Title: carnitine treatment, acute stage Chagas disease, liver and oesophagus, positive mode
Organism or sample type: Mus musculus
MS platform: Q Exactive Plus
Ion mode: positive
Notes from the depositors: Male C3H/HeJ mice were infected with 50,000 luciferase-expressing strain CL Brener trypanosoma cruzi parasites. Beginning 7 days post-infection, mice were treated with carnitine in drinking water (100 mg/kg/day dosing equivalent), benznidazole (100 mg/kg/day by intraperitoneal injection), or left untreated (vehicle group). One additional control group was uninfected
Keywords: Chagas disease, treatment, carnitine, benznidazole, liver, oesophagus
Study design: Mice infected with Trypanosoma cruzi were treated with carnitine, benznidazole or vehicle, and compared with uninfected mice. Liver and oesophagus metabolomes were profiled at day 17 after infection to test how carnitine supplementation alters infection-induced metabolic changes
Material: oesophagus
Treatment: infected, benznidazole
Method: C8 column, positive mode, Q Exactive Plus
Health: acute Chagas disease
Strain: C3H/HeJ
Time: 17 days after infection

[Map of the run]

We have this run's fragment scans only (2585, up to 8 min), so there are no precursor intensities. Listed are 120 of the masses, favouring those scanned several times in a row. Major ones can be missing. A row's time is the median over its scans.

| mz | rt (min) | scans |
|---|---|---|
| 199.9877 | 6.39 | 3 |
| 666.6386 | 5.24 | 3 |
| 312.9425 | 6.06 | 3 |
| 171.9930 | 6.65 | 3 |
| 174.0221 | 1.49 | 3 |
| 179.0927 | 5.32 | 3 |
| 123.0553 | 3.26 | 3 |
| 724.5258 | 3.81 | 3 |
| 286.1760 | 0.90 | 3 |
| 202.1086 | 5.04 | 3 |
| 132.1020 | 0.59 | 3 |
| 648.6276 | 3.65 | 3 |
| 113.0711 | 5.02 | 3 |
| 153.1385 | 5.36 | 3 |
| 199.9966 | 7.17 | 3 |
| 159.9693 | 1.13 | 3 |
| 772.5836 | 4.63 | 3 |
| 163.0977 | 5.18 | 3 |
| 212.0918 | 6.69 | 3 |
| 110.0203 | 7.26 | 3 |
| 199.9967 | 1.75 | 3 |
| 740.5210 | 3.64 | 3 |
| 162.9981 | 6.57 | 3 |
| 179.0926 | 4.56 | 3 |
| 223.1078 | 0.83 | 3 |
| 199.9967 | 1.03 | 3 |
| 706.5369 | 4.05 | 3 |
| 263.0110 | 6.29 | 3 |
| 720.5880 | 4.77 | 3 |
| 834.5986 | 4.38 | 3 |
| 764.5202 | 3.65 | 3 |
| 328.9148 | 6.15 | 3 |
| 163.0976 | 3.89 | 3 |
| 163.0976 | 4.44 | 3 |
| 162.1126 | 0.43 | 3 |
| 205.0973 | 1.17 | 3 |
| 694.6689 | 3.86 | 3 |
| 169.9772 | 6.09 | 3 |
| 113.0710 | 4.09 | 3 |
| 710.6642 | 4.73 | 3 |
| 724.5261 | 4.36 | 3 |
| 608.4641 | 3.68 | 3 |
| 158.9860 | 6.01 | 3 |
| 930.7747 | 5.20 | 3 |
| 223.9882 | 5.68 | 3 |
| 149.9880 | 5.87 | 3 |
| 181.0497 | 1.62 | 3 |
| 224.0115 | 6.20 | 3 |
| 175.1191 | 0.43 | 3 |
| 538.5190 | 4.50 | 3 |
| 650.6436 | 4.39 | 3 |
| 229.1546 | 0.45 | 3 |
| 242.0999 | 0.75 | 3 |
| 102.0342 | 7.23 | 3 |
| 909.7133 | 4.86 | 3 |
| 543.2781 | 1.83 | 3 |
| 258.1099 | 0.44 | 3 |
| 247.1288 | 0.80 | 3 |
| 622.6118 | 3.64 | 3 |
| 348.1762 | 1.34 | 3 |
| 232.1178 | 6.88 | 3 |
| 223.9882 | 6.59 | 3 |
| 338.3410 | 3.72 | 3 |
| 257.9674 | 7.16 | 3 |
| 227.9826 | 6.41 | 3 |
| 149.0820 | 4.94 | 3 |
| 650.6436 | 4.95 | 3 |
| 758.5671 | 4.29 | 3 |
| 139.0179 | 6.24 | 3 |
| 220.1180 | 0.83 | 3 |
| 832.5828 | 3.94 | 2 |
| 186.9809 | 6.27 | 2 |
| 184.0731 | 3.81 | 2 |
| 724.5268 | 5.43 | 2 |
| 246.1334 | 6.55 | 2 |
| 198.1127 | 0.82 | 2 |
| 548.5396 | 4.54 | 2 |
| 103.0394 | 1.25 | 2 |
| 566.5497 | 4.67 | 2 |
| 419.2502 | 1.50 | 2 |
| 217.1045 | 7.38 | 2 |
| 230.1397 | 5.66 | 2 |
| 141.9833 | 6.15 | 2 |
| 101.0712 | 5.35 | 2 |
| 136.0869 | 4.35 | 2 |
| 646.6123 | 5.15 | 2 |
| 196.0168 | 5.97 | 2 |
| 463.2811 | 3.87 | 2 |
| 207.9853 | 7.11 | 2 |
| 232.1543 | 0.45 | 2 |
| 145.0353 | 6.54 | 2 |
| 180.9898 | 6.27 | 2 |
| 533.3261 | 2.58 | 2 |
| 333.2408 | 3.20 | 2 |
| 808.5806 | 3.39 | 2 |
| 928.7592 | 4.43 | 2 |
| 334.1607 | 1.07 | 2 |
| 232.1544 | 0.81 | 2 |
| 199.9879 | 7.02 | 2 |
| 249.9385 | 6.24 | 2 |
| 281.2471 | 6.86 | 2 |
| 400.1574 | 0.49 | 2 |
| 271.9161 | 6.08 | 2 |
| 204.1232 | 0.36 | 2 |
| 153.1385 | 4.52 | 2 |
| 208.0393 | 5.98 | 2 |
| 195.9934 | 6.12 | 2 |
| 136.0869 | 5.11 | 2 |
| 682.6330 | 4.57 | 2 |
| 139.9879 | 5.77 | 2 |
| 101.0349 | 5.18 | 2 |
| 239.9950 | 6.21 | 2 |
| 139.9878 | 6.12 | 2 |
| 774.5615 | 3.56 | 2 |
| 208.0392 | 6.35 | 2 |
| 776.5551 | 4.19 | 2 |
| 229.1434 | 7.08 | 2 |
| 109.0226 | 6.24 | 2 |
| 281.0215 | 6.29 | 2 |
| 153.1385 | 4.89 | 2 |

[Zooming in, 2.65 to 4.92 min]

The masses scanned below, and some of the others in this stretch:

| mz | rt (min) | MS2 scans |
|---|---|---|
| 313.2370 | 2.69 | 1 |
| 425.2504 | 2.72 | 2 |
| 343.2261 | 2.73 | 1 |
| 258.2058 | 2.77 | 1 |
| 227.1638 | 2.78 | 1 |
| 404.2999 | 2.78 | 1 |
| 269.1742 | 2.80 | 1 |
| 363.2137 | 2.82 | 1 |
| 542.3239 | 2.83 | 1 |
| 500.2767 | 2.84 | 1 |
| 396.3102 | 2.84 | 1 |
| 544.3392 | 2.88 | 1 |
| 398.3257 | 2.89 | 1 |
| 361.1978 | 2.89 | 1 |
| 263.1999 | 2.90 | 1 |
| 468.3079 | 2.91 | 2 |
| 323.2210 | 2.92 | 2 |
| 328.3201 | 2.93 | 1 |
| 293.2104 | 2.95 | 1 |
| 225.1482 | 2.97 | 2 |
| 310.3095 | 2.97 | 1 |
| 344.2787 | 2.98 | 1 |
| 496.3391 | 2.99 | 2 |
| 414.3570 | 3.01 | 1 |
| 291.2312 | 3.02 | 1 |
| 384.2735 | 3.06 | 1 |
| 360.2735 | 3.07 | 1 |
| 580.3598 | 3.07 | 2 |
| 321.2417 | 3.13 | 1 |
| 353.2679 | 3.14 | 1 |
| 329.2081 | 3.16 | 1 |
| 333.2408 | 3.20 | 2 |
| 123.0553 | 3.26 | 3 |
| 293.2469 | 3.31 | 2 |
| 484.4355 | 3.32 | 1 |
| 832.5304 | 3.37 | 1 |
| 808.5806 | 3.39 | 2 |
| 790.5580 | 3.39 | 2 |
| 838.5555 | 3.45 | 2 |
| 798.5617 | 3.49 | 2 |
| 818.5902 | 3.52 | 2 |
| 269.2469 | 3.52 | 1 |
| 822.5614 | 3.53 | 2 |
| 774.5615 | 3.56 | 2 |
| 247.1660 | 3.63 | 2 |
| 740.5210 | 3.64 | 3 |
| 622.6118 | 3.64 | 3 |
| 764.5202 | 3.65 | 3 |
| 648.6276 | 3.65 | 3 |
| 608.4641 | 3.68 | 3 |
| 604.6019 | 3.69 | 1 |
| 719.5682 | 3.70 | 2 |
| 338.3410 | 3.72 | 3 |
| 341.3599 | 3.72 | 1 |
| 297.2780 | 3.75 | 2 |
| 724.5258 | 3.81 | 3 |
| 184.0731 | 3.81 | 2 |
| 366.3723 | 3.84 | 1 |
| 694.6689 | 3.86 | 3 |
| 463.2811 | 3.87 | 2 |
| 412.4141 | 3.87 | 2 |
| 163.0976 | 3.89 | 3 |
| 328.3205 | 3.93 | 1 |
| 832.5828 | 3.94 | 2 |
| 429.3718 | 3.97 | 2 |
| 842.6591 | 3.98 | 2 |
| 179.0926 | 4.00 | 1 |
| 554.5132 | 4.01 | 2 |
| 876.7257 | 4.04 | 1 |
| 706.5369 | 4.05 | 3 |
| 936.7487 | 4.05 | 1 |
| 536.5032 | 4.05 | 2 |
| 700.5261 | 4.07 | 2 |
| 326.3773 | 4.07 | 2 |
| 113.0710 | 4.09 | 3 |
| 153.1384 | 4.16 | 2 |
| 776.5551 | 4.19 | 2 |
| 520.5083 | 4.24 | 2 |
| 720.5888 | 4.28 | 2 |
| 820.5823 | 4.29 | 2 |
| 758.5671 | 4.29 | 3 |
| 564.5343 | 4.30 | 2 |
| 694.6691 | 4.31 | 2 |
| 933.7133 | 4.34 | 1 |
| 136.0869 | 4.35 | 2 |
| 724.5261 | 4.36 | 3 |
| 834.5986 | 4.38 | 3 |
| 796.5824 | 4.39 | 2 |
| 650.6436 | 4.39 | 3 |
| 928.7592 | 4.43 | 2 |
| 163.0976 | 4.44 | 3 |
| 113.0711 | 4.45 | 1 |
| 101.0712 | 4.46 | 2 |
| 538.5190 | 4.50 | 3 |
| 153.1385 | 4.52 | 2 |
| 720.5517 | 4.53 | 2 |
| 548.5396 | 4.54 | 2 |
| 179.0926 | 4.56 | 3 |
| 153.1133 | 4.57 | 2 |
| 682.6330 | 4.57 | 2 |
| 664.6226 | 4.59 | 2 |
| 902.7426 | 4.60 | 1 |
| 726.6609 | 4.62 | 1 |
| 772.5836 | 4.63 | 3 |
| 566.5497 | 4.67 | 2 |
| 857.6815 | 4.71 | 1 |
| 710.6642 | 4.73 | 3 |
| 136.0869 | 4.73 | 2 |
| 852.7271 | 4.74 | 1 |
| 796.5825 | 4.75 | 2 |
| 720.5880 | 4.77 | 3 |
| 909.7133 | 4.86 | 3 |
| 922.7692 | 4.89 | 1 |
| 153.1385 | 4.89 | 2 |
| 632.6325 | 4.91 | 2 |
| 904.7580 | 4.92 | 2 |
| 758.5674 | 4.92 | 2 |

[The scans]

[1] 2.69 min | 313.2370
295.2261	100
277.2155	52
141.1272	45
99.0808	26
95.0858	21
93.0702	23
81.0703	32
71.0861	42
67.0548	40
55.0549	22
Composition C18H33O4+; not identified further.
Fragment ions: 295.2261 C18H31O3+; 141.1272 C9H17O+; 99.0808 C6H11O+; 95.0858 C7H11+; 93.0702 C7H9+; 81.0703 C6H9+; 71.0861 C5H11+; 67.0548 C5H7+; 55.0549 C4H7+

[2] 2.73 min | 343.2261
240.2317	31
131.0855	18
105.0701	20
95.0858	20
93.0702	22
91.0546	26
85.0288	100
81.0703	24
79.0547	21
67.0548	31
Composition C22H31O3+; not identified further.
Fragment ions: 131.0855 C10H11+; 105.0701 C8H9+; 95.0858 C7H11+; 93.0702 C7H9+; 91.0546 C7H7+; 85.0288 C4H5O2+; 81.0703 C6H9+; 79.0547 C6H7+; 67.0548 C5H7+

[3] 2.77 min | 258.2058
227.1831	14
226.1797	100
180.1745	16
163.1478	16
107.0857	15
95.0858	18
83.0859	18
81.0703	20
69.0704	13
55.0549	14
Likely formula C14H27NO3 ([M+H]+, ion C14H28NO3+).
Fragment ions: 226.1797 C13H24NO2+; 180.1745 C12H22N+; 163.1478 C12H19+; 107.0857 C8H11+; 95.0858 C7H11+; 83.0859 C6H11+; 81.0703 C6H9+; 69.0704 C5H9+; 55.0549 C4H7+

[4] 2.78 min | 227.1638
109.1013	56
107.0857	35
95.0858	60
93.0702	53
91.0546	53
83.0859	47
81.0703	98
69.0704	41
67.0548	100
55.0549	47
Composition C13H23O3+; not identified further.
Fragment ions: 109.1013 C8H13+; 107.0857 C8H11+; 95.0858 C7H11+; 93.0702 C7H9+; 91.0546 C7H7+; 83.0859 C6H11+; 81.0703 C6H9+; 69.0704 C5H9+; 67.0548 C5H7+; 55.0549 C4H7+

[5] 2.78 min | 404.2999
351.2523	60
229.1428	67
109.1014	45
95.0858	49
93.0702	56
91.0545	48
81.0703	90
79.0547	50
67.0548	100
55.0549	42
Likely formula C21H38O6 ([M+NH4]+, ion C21H42NO6+).
Fragment ions: 351.2523 C21H35O4+; 109.1014 C8H13+; 95.0858 C7H11+; 93.0702 C7H9+; 91.0545 C7H7+; 81.0703 C6H9+; 79.0547 C6H7+; 67.0548 C5H7+; 55.0549 C4H7+

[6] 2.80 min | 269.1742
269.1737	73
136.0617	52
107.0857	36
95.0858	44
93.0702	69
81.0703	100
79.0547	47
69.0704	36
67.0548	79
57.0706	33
Composition C15H25O4+; not identified further.
Fragment ions: 269.1737 precursor; 107.0857 C8H11+; 95.0858 C7H11+; 93.0702 C7H9+; 81.0703 C6H9+; 79.0547 C6H7+; 69.0704 C5H9+; 67.0548 C5H7+; 57.0706 C4H9+

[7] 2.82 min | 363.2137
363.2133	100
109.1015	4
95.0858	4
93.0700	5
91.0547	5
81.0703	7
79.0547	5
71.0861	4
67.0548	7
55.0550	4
Composition C19H32NaO5+; not identified further. This ion alone may not settle the call.
Fragment ions: 363.2133 precursor; 109.1015 C8H13+; 95.0858 C7H11+; 93.0700 C7H9+; 91.0547 C7H7+; 81.0703 C6H9+; 79.0547 C6H7+; 71.0861 C5H11+; 67.0548 C5H7+; 55.0550 C4H7+

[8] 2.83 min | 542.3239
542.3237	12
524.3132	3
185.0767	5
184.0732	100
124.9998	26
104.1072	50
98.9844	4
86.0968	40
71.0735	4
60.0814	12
Level 3: LPC 20:5 | C28H48NO7P | [M+H]+.
Fragment ions: 542.3237 precursor; 184.0732 C5H15NO4P+; 124.9998 C2H6O4P+; 104.1072 C5H14NO+; 86.0968 C5H12N+; 60.0814 C3H10N+

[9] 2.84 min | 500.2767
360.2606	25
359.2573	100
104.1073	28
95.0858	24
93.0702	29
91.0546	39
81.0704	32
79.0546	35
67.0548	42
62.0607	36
Composition C25H43NO7P+; not identified further.
Fragment ions: 359.2573 C23H35O3+; 104.1073 C5H14NO+; 95.0858 C7H11+; 93.0702 C7H9+; 91.0546 C7H7+; 81.0704 C6H9+; 79.0546 C6H7+; 67.0548 C5H7+; 62.0607 C2H8NO+

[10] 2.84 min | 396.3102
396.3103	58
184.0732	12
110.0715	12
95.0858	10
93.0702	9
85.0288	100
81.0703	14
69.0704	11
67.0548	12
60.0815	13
Ion formula probably C23H42NO4+. Class: Fatty Acyls.
Fragment ions: 95.0858 C7H11+; 93.0702 C7H9+; 85.0288 C4H5O2+; 81.0703 C6H9+; 69.0704 C5H9+; 67.0548 C5H7+; 60.0815 C3H10N+

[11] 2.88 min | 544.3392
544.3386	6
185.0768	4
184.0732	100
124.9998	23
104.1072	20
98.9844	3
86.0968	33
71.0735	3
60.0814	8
Level 3: LPC 20:4 | C28H50NO7P | [M+H]+.
Fragment ions: 544.3386 precursor; 184.0732 C5H15NO4P+; 124.9998 C2H6O4P+; 104.1072 C5H14NO+; 86.0968 C5H12N+; 60.0814 C3H10N+

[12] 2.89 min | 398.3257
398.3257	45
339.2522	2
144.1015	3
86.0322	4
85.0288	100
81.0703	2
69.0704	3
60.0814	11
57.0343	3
CAR 16:1, C23H43NO4, [M+H]+; acylcarnitine by its class-specific fragments.
Fragment ions: 398.3257 precursor; 85.0288 C4H5O2+; 60.0814 C3H10N+

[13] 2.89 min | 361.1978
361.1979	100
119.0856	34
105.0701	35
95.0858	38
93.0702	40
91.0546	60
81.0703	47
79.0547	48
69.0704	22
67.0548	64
Ion formula probably C19H30NaO5+.
Fragment ions: 361.1979 precursor; 119.0856 C9H11+; 105.0701 C8H9+; 95.0858 C7H11+; 93.0702 C7H9+; 91.0546 C7H7+; 81.0703 C6H9+; 79.0547 C6H7+; 69.0704 C5H9+; 67.0548 C5H7+

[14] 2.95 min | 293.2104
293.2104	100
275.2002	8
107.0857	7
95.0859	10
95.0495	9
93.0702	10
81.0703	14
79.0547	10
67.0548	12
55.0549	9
Composition C18H29O3+; not identified further. Class: Fatty Acyls.
Fragment ions: 293.2104 precursor; 275.2002 C18H27O2+; 107.0857 C8H11+; 95.0859 C7H11+; 95.0495 C6H7O+; 93.0702 C7H9+; 81.0703 C6H9+; 79.0547 C6H7+; 67.0548 C5H7+; 55.0549 C4H7+

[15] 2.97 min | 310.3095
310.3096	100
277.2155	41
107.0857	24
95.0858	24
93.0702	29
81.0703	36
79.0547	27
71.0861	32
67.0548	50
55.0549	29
Ion formula probably C20H40NO+.
Fragment ions: 310.3096 precursor; 107.0857 C8H11+; 95.0858 C7H11+; 93.0702 C7H9+; 81.0703 C6H9+; 79.0547 C6H7+; 71.0861 C5H11+; 67.0548 C5H7+; 55.0549 C4H7+

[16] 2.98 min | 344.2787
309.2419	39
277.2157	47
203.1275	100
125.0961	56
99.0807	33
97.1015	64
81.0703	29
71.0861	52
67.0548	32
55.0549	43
Composition C19H38NO4+; not identified further. Class: Fatty Acyls.
Fragment ions: 309.2419 C19H33O3+; 277.2157 C18H29O2+; 203.1275 C10H19O4+; 125.0961 C8H13O+; 99.0807 C6H11O+; 97.1015 C7H13+; 81.0703 C6H9+; 71.0861 C5H11+; 67.0548 C5H7+; 55.0549 C4H7+

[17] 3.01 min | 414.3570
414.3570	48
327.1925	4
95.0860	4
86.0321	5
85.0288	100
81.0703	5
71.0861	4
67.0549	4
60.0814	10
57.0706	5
[M+H]+ of CAR 17:0, C24H47NO4 (rule-based lipid annotation).
Fragment ions: 414.3570 precursor; 95.0860 C7H11+; 85.0288 C4H5O2+; 81.0703 C6H9+; 60.0814 C3H10N+; 57.0706 C4H9+

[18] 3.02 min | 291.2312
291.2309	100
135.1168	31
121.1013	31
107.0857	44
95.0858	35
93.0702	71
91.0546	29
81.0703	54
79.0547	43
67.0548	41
Composition C19H31O2+; not identified further.
Fragment ions: 291.2309 precursor; 135.1168 C10H15+; 121.1013 C9H13+; 107.0857 C8H11+; 95.0858 C7H11+; 93.0702 C7H9+; 91.0546 C7H7+; 81.0703 C6H9+; 79.0547 C6H7+; 67.0548 C5H7+

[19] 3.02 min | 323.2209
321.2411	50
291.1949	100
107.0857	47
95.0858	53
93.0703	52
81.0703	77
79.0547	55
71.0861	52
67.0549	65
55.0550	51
Composition C19H31O4+; not identified further.
Fragment ions: 291.1949 C18H27O3+; 107.0857 C8H11+; 95.0858 C7H11+; 93.0703 C7H9+; 81.0703 C6H9+; 79.0547 C6H7+; 71.0861 C5H11+; 67.0549 C5H7+; 55.0550 C4H7+

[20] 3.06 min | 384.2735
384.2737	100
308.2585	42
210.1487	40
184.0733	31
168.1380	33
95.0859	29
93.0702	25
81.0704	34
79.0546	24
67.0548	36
Precursor ion composition C21H38NO5+; no structure assigned.
Fragment ions: 384.2737 precursor; 308.2585 C19H34NO2+; 210.1487 C12H20NO2+; 168.1380 C10H18NO+; 95.0859 C7H11+; 93.0702 C7H9+; 81.0704 C6H9+; 79.0546 C6H7+; 67.0548 C5H7+

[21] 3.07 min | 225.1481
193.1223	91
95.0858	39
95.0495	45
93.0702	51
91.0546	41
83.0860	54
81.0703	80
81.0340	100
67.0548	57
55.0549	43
Likely formula C13H20O3 ([M+H]+, ion C13H21O3+). Class: Fatty Acyls.
Candidates for C13H20O3 [M+H]+, with the chance of each: methyl 8-(furan-2-yl)octanoate, COC(=O)CCCCCCCc1ccco1 0.19; Methyl jasmonate, CCC=CCC1C(=O)CCC1CC(=O)OC 0.03; other 0.78
Fragment ions: 193.1223 C12H17O2+; 95.0858 C7H11+; 95.0495 C6H7O+; 93.0702 C7H9+; 91.0546 C7H7+; 83.0860 C6H11+; 81.0703 C6H9+; 81.0340 C5H5O+; 67.0548 C5H7+; 55.0549 C4H7+

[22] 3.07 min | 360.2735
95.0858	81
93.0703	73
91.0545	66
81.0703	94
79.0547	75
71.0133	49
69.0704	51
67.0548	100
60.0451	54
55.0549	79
Composition C19H38NO5+; not identified further.
Fragment ions: 95.0858 C7H11+; 93.0703 C7H9+; 91.0545 C7H7+; 81.0703 C6H9+; 79.0547 C6H7+; 71.0133 C3H3O2+; 69.0704 C5H9+; 67.0548 C5H7+; 55.0549 C4H7+

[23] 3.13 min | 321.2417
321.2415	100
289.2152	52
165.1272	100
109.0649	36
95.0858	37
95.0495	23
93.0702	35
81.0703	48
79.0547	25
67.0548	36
Likely formula C20H32O3 ([M+H]+, ion C20H33O3+).
Fragment ions: 321.2415 precursor; 165.1272 C11H17O+; 109.0649 C7H9O+; 95.0858 C7H11+; 95.0495 C6H7O+; 93.0702 C7H9+; 81.0703 C6H9+; 79.0547 C6H7+; 67.0548 C5H7+

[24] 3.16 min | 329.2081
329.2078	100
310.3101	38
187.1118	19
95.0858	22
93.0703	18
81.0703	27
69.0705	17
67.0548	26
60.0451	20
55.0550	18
Composition C19H30NaO3+; not identified further. This ion alone may not settle the call.
Fragment ions: 329.2078 precursor; 187.1118 C13H15O+; 95.0858 C7H11+; 93.0703 C7H9+; 81.0703 C6H9+; 69.0705 C5H9+; 67.0548 C5H7+; 55.0550 C4H7+

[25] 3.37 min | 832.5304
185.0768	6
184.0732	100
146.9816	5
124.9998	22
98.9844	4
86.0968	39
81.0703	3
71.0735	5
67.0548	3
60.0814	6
By mass alone: 86.0968 C5H12N+, 60.0814 C3H10N+.

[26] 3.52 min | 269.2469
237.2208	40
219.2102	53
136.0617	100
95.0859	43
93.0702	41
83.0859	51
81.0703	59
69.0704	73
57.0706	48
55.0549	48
Composition C17H33O2+; not identified further.
Candidates for C17H34O3 [M+H-H2O]+, with the chance of each: methyl 7-hydroxyhexadecanoate, CCCCCCCCCC(O)CCCCCC(=O)OC 0.07; methyl 10-hydroxyhexadecanoate, CCCCCCC(O)CCCCCCCCC(=O)OC 0.07; methyl 8-hydroxyhexadecanoate, CCCCCCCCC(O)CCCCCCC(=O)OC 0.06; methyl 6-hydroxyhexadecanoate, CCCCCCCCCCC(O)CCCCC(=O)OC 0.05; methyl 9-hydroxyhexadecanoate, CCCCCCCC(O)CCCCCCCC(=O)OC 0.03; other 0.72
Fragment ions: 237.2208 C16H29O+; 219.2102 C16H27+; 95.0859 C7H11+; 93.0702 C7H9+; 83.0859 C6H11+; 81.0703 C6H9+; 69.0704 C5H9+; 57.0706 C4H9+; 55.0549 C4H7+

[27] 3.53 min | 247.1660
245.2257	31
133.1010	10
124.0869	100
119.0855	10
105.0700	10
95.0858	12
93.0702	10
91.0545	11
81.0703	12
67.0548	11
Ion formula probably C12H19N6+.
Fragment ions: 124.0869 C6H10N3+; 105.0700 C8H9+; 95.0858 C7H11+; 93.0702 C7H9+; 91.0545 C7H7+; 81.0703 C6H9+; 67.0548 C5H7+

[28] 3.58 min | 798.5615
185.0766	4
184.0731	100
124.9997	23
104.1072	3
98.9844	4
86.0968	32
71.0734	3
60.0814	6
By mass alone: 86.0968 C5H12N+, 60.0814 C3H10N+.

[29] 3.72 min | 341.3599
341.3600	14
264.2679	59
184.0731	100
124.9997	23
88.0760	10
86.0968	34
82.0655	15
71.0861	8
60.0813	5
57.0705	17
By mass alone: 88.0760 C4H10NO+, 86.0968 C5H12N+, 82.0655 C5H8N+, 71.0861 C5H11+, 60.0813 C3H10N+, 57.0705 C4H9+.

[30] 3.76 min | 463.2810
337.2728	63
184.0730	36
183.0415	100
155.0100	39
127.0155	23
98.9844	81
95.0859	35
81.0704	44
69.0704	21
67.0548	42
By mass alone: 95.0859 C7H11+, 81.0704 C6H9+, 69.0704 C5H9+, 67.0548 C5H7+.

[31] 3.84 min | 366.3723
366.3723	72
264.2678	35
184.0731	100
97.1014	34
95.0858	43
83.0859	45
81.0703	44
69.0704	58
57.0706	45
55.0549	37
By mass alone: 97.1014 C7H13+, 95.0858 C7H11+, 83.0859 C6H11+, 81.0703 C6H9+, 69.0704 C5H9+, 57.0706 C4H9+, 55.0549 C4H7+.

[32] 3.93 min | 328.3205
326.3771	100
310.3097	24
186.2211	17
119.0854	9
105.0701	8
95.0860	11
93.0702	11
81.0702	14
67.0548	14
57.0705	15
Ion formula probably C20H42NO2+.

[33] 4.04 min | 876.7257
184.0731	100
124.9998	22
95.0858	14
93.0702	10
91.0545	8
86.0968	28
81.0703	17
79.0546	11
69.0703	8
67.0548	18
By mass alone: 95.0858 C7H11+, 93.0702 C7H9+, 91.0545 C7H7+, 86.0968 C5H12N+, 81.0703 C6H9+, 79.0546 C6H7+, 69.0703 C5H9+, 67.0548 C5H7+.

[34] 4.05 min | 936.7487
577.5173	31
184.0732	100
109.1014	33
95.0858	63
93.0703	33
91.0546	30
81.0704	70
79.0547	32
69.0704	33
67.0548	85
By mass alone: 109.1014 C8H13+, 95.0858 C7H11+, 93.0703 C7H9+, 91.0546 C7H7+, 81.0704 C6H9+, 79.0547 C6H7+, 69.0704 C5H9+, 67.0548 C5H7+.

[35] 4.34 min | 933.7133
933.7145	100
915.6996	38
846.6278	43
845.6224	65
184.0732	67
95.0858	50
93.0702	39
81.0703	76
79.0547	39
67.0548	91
By mass alone: 95.0858 C7H11+, 93.0702 C7H9+, 81.0703 C6H9+, 79.0547 C6H7+, 67.0548 C5H7+.

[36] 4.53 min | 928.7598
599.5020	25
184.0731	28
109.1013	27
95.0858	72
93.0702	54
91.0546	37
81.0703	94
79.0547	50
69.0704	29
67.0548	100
Ion formula probably C57H102NO8+.
Fragment ions: 109.1013 C8H13+; 95.0858 C7H11+; 93.0702 C7H9+; 91.0546 C7H7+; 81.0703 C6H9+; 79.0547 C6H7+; 69.0704 C5H9+; 67.0548 C5H7+

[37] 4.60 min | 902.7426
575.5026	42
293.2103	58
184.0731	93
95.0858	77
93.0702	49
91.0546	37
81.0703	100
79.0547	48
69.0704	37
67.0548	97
By mass alone: 95.0858 C7H11+, 93.0702 C7H9+, 91.0546 C7H7+, 81.0703 C6H9+, 79.0547 C6H7+, 69.0704 C5H9+, 67.0548 C5H7+.

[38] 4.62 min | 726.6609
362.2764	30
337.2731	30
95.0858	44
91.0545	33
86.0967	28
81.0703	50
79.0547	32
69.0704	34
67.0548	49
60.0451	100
Formula candidates: C44H88NO6+ 0.69. Assuming C44H88NO6+: fragment formulas: 337.2731 C21H37O3+, 95.0858 C7H11+, 91.0545 C7H7+, 81.0703 C6H9+, 79.0547 C6H7+, 69.0704 C5H9+, 67.0548 C5H7+.

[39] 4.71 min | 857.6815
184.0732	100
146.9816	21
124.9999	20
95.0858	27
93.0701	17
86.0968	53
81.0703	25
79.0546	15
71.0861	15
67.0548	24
By mass alone: 95.0858 C7H11+, 93.0701 C7H9+, 86.0968 C5H12N+, 81.0703 C6H9+, 79.0546 C6H7+, 71.0861 C5H11+, 67.0548 C5H7+.

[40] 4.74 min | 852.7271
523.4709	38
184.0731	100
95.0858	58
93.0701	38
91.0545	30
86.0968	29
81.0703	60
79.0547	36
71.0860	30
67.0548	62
By mass alone: 95.0858 C7H11+, 93.0701 C7H9+, 91.0545 C7H7+, 86.0968 C5H12N+, 81.0703 C6H9+, 79.0547 C6H7+, 71.0860 C5H11+, 67.0548 C5H7+.

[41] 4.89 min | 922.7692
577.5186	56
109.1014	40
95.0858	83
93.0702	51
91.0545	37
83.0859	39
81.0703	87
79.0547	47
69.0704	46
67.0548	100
Ion formula probably C55H104NO9+. This ion alone may not settle the call.
Fragment ions: 577.5186 C37H69O4+; 109.1014 C8H13+; 95.0858 C7H11+; 93.0702 C7H9+; 91.0545 C7H7+; 83.0859 C6H11+; 81.0703 C6H9+; 79.0547 C6H7+; 69.0704 C5H9+; 67.0548 C5H7+

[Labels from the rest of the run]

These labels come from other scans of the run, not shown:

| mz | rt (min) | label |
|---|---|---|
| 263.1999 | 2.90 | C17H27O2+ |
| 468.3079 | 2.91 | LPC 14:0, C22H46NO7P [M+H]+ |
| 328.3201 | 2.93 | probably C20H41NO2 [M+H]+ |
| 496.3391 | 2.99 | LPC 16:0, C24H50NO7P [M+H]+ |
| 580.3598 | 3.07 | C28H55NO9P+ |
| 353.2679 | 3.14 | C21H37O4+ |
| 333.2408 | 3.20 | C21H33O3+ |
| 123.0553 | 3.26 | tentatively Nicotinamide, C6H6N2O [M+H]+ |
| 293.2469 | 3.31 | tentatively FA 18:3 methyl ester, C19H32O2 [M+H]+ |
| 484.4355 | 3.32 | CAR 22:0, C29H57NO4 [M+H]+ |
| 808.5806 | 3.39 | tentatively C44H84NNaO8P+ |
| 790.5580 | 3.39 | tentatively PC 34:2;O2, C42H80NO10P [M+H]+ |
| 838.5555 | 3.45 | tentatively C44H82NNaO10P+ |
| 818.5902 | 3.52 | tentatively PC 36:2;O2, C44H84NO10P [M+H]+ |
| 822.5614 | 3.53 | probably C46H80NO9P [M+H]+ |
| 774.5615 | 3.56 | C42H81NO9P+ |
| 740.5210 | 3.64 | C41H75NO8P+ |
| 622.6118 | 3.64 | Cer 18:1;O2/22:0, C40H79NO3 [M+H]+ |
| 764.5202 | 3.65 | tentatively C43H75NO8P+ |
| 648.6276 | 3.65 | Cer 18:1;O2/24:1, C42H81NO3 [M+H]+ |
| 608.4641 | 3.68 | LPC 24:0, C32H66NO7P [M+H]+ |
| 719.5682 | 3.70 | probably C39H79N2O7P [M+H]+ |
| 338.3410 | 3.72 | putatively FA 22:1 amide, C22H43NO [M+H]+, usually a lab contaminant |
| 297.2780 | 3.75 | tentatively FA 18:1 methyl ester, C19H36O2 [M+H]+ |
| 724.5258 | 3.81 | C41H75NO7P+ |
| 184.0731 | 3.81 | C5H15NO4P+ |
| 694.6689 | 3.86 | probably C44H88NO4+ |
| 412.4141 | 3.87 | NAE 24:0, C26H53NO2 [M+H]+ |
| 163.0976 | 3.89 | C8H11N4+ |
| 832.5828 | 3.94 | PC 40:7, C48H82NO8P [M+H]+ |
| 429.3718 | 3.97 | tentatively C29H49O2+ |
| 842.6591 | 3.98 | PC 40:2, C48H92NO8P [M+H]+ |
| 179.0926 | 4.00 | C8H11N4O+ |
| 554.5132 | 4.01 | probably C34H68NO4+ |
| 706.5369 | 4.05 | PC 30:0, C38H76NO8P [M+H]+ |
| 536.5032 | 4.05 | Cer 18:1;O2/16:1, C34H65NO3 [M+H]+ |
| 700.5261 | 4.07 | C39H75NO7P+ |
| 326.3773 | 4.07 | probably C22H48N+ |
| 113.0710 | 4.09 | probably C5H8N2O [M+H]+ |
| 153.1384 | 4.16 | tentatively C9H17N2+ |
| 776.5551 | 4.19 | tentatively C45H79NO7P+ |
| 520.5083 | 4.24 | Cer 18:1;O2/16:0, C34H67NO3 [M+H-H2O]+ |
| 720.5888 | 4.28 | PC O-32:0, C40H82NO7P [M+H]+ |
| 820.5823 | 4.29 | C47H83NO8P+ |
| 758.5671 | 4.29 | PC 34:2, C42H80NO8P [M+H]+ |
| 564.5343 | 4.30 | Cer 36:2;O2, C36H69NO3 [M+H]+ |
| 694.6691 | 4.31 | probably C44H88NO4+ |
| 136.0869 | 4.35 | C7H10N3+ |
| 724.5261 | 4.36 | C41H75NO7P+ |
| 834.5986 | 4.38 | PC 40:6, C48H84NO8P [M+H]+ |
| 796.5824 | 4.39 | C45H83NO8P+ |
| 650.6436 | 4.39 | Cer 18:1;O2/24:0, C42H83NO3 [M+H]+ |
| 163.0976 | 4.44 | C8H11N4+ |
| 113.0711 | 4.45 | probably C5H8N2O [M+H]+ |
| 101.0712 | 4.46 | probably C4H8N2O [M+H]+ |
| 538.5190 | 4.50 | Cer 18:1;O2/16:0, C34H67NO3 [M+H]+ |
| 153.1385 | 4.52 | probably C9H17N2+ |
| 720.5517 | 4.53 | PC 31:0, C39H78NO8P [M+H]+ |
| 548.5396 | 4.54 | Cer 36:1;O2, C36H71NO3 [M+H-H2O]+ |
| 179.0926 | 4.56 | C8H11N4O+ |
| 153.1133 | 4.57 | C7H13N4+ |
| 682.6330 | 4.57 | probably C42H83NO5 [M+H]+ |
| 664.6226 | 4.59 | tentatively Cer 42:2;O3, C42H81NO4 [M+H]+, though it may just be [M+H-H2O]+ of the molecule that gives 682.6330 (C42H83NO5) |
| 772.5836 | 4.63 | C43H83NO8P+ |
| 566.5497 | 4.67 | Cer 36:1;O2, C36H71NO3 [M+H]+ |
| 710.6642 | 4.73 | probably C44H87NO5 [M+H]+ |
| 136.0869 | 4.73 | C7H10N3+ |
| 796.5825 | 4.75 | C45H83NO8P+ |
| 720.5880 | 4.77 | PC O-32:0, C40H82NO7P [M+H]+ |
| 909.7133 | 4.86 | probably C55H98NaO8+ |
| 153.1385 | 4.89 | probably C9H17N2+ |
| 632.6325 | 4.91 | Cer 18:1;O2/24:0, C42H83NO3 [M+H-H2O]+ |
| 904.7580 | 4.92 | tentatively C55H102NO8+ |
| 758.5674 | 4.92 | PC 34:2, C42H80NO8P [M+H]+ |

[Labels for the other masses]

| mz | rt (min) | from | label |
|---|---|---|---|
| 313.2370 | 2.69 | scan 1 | C18H33O4+ |
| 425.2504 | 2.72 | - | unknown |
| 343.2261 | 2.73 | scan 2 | C22H31O3+ |
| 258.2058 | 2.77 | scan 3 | probably C14H27NO3 [M+H]+ |
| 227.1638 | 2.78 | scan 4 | C13H23O3+ |
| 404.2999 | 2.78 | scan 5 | probably C21H38O6 [M+NH4]+ |
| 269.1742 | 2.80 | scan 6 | C15H25O4+ |
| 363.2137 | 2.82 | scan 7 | probably C19H32NaO5+ |
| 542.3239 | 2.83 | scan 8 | LPC 20:5, C28H48NO7P [M+H]+ |
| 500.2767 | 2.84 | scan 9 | C25H43NO7P+ |
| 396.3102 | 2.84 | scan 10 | tentatively C23H42NO4+ |
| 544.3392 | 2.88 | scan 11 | LPC 20:4, C28H50NO7P [M+H]+ |
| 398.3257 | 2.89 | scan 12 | CAR 16:1, C23H43NO4 [M+H]+ |
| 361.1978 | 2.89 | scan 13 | tentatively C19H30NaO5+ |
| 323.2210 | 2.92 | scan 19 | C19H31O4+ |
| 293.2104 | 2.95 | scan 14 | C18H29O3+ |
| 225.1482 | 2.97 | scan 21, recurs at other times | probably C13H20O3 [M+H]+ (perhaps background, or a peak's tail) |
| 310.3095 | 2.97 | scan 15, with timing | probably [M+H-H2O]+ of the molecule that gives 328.3201 (C20H41NO2) |
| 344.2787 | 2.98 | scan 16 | C19H38NO4+ |
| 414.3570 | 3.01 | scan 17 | CAR 17:0, C24H47NO4 [M+H]+ |
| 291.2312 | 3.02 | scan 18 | C19H31O2+ |
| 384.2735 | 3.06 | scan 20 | C21H38NO5+ |
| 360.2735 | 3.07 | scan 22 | C19H38NO5+ |
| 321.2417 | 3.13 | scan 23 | probably C20H32O3 [M+H]+ |
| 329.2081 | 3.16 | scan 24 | probably C19H30NaO3+ |
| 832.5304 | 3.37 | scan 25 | unknown |
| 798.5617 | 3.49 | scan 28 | unknown |
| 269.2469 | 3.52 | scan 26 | C17H33O2+ |
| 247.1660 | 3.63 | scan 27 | tentatively C12H19N6+ |
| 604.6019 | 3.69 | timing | probably [M+H-H2O]+ of the molecule that gives 622.6118 (Cer 18:1;O2/22:0) |
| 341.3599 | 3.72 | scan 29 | unknown |
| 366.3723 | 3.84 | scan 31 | unknown |
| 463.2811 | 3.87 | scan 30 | unknown |
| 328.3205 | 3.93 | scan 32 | tentatively C20H42NO2+ |
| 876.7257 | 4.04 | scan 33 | unknown |
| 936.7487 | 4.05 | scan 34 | unknown |
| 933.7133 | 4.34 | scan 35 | unknown |
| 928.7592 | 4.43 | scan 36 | tentatively C57H102NO8+ |
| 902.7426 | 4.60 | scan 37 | unknown |
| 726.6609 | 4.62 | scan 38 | unknown |
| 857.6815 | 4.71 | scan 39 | unknown |
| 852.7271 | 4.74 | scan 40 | unknown |
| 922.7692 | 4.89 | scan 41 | tentatively C55H104NO9+ |

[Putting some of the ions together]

- At 2.93 min, 2 masses probably come from one molecule, C20H41NO2: 328.3201 [M+H]+ and 310.3095 [M+H-H2O]+.
- At 3.64 min, 2 masses probably come from one molecule, Cer 18:1;O2/22:0 (C40H79NO3): 622.6118 [M+H]+ and 604.6019 [M+H-H2O]+.